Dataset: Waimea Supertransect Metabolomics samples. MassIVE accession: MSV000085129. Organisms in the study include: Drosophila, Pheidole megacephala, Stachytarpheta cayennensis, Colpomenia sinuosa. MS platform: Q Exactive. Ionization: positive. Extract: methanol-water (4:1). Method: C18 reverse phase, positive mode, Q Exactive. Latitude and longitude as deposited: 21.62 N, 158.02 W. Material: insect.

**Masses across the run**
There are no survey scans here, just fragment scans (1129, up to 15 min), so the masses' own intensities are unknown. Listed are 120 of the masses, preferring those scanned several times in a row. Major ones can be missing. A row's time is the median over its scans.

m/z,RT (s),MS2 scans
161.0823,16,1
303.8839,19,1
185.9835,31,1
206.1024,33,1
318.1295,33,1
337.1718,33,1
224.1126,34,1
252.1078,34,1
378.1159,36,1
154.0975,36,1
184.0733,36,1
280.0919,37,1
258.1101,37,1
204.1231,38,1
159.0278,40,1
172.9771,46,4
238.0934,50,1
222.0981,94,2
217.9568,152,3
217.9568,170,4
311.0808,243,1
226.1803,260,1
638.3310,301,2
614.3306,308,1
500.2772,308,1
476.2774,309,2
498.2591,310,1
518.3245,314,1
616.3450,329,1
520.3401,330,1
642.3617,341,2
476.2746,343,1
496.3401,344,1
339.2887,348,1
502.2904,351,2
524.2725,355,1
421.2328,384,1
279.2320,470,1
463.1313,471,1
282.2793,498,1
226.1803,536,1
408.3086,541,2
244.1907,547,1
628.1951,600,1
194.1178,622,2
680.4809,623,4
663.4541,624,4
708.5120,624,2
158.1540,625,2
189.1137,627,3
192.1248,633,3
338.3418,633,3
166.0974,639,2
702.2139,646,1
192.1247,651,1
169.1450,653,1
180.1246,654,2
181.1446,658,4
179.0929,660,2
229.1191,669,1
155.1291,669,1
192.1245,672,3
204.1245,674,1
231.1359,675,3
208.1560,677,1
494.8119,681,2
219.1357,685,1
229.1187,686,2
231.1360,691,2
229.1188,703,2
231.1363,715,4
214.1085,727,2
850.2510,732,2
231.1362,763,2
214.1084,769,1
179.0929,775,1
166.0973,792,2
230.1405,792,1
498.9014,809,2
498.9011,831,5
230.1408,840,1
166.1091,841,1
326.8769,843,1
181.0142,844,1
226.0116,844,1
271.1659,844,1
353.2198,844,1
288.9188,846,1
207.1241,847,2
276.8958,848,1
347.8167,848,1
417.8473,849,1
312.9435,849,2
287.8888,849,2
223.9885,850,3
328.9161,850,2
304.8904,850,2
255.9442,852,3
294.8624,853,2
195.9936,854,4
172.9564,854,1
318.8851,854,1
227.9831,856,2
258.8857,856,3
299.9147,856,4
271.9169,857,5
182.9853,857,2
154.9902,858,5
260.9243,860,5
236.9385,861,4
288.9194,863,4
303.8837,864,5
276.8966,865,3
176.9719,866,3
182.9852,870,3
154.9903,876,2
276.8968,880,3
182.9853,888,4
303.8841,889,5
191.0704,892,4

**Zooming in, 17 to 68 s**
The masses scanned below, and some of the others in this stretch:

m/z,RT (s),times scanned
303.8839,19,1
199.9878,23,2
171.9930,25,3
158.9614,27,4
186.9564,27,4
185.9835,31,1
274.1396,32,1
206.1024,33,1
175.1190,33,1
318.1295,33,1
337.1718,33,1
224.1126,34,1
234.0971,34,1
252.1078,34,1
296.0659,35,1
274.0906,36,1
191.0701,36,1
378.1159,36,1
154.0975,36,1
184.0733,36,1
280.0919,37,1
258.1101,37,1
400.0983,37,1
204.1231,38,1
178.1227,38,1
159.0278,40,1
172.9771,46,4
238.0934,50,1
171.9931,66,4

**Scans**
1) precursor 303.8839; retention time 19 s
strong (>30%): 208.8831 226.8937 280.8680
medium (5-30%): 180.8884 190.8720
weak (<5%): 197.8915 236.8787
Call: Reads as inorganic or metal-containing ion. Estimated probability 0.80.

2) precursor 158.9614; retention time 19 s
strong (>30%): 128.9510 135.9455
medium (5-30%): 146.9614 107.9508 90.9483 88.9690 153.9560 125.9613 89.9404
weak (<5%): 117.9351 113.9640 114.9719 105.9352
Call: Reads as salt cluster ion. Estimated probability 0.80.

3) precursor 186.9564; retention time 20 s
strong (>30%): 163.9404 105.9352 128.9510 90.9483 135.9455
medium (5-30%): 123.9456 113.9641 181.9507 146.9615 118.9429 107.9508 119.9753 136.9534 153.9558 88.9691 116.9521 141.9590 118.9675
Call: Reads as inorganic or metal-containing ion. Estimated probability 0.80.

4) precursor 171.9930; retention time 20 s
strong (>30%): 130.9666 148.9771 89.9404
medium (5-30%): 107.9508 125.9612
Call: Reads as inorganic or metal-containing ion. Estimated probability 0.80.

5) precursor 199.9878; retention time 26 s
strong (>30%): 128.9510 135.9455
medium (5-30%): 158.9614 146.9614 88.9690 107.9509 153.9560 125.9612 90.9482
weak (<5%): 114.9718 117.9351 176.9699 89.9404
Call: Reads as inorganic or metal-containing ion. Estimated probability 0.80.

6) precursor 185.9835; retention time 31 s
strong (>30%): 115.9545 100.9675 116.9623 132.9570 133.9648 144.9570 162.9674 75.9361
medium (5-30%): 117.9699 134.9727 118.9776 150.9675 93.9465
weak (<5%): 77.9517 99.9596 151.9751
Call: Reads as inorganic or metal-containing ion. Estimated probability 0.80.

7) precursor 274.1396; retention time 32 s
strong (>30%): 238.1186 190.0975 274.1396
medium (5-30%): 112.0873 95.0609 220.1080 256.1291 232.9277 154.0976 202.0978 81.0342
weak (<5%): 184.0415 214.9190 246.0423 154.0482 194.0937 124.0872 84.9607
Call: Ion C11H20N3O5+, likely [M+H]+ of C11H19N3O5; structure open. Estimated probability 0.99.
Peaks: 81.0342: C5H5O+; 95.0609: C5H7N2+; 112.0873: C5H10N3+; 154.0976: C7H12N3O+; 190.0975: C10H12N3O+; 202.0978: C11H12N3O+; 220.1080: C11H14N3O2+ (3 H2O lost); 274.1396: precursor
Possible structures for C11H19N3O5 [M+H]+ (probability): O=CC(NCCc1c[nH]cn1)C(O)C(O)C(O)CO (in silico): 8%; O=C(CNCCc1cnc[nH]1)C(O)C(O)C(O)CO (in silico): 5%; something else: 87%

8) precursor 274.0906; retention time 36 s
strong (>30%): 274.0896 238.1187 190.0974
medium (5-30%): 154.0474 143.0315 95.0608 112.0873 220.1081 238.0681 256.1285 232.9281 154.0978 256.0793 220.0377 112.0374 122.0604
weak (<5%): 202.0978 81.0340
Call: Ion formula probably C9H17NNaO7+. This scan alone may not settle the call.

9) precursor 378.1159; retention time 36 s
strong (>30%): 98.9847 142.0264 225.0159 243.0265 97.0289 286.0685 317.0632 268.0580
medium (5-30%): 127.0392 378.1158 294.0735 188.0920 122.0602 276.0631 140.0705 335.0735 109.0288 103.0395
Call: [M+H]+ of C11H24NO11P; a weak lead is venerose, NCCOP(=O)(O)OC1C(CO)OC(OCC(O)CO)C(O)C1O or something close to it. Estimated probability 0.56.
Peaks: 97.0289: C5H5O2+; 98.9847: H4O4P+; 103.0395: C4H7O3+; 109.0288: C6H5O2+; 122.0602: C7H8NO+; 127.0392: C6H7O3+; 140.0705: C7H10NO2+; 142.0264: C2H9NO4P+; 188.0920: C8H14NO4+; 243.0265: C6H12O8P+; 378.1158: precursor

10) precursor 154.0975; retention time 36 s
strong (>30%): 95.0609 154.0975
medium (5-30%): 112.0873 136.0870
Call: [M+H]+ of C7H11N3O, probably N-Acetylhistamine, CC(=O)NCCc1c[nH]cn1. Estimated probability 0.88.
Peaks: 95.0609: C5H7N2+ (C2H5NO lost); 112.0873: C5H10N3+ (C2H2O lost); 136.0870: C7H10N3+ (H2O lost); 154.0975: precursor
Possible structures for C7H11N3O [M+H]+ (probability): N-Acetylhistamine, CC(=O)NCCc1c[nH]cn1: 88%; something else: 12%

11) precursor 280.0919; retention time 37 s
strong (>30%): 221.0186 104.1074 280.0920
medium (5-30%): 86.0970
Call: Glycero-3-phosphocholine, C[N+](C)(C)CCOP(=O)([O-])OCC(O)CO; C8H20NO6P, [M+Na]+. No standard was run. Estimated probability 0.98.
Peaks: 86.0970: C5H12N+; 104.1074: C5H14NO+ choline; 221.0186: C5H11NaO6P+ (C3H9N lost); 280.0920: precursor
Possible structures for C8H20NO6P [M+Na]+ (probability): Glycero-3-phosphocholine, C[N+](C)(C)CCOP(=O)([O-])OCC(O)CO: 98%; something else: 2%

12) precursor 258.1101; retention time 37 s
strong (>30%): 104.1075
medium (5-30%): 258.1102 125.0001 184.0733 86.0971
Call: Elutes with scan 11, and together they fit one molecule, C8H20NO6P, as [M+Na]+ there and [M+H]+ here. Without that clue: Small ions: 104.1075 C5H14NO+, 86.0971 C5H12N+. Candidate ion formulas, none certain: C8H21NO6P+ 0.46; C10H21KNO4+ 0.11. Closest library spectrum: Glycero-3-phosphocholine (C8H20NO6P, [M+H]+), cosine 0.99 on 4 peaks; too weak to name it.

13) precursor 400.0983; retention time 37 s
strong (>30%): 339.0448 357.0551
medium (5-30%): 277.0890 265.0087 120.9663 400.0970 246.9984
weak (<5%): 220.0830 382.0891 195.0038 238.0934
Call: Appears at about the same time as scan 9, and together they fit one molecule, C11H24NO11P, as [M+H]+ there and [M+Na]+ here. The ion is then C11H24NNaO11P+.

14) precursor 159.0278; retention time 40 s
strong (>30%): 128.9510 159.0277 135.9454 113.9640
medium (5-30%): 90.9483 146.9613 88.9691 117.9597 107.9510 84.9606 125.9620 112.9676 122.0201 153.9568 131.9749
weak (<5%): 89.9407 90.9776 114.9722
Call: Reads as inorganic or metal-containing ion. Estimated probability 0.80.

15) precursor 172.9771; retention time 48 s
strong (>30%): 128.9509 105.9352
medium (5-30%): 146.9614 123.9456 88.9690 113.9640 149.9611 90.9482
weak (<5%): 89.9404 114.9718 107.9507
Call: Reads as inorganic or metal-containing ion. Estimated probability 0.80.

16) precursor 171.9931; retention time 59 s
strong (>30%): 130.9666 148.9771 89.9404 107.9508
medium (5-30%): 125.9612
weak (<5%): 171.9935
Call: Reads as inorganic or metal-containing ion. Estimated probability 0.80.

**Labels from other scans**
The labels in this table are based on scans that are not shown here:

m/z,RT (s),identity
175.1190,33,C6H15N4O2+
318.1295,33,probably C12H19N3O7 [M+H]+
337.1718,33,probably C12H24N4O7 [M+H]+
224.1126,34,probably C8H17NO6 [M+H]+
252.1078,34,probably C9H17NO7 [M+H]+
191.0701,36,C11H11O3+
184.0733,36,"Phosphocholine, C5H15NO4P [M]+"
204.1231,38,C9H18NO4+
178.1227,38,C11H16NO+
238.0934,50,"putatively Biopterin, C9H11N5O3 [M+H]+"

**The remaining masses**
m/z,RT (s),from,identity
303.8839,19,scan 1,probably an inorganic or metal-containing ion
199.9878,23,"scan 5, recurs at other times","probably an inorganic or metal-containing ion (perhaps background, or a peak's tail)"
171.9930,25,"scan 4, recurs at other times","probably an inorganic or metal-containing ion (perhaps background, or a peak's tail)"
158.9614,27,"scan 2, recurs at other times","probably a salt cluster ion (perhaps background, or a peak's tail)"
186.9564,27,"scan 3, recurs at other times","probably an inorganic or metal-containing ion (perhaps background, or a peak's tail)"
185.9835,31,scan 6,probably an inorganic or metal-containing ion
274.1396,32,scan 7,probably C11H19N3O5 [M+H]+
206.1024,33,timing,probably [M+H-H2O]+ of the molecule that gives 224.1126 (C8H17NO6)
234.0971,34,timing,probably [M+H-H2O]+ of the molecule that gives 252.1078 (C9H17NO7)
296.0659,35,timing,probably [M+K]+ of the molecule that gives 280.0919 (Glycero-3-phosphocholine)
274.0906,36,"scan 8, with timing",probably [M+Na]+ of the molecule that gives 252.1078 (C9H17NO7)
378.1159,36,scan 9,"tentatively venerose or an isomer, C11H24NO11P [M+H]+"
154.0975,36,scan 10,"likely N-Acetylhistamine, C7H11N3O [M+H]+"
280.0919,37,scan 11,"Glycero-3-phosphocholine, C8H20NO6P [M+Na]+"
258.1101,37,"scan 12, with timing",probably [M+H]+ of the molecule that gives 280.0919 (Glycero-3-phosphocholine)
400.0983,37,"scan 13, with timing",probably [M+Na]+ of the molecule that gives 378.1159 (tentatively venerose or an isomer)
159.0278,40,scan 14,probably an inorganic or metal-containing ion
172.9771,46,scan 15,probably an inorganic or metal-containing ion
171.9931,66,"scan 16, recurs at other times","probably an inorganic or metal-containing ion (perhaps background, or a peak's tail)"

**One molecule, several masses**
- At 34 s, 2 masses probably come from one molecule, C8H17NO6: 224.1126 [M+H]+ and 206.1024 [M+H-H2O]+.
- At 34 s, 3 masses probably come from one molecule, C9H17NO7: 252.1078 [M+H]+, 274.0906 [M+Na]+ and 234.0971 [M+H-H2O]+.
- At 36 s, 2 masses probably come from one molecule, tentatively venerose or an isomer (C11H24NO11P): 378.1159 [M+H]+ and 400.0983 [M+Na]+.
- At 37 s, 3 masses probably come from one molecule, Glycero-3-phosphocholine (C8H20NO6P): 280.0919 [M+Na]+, 258.1101 [M+H]+ and 296.0659 [M+K]+.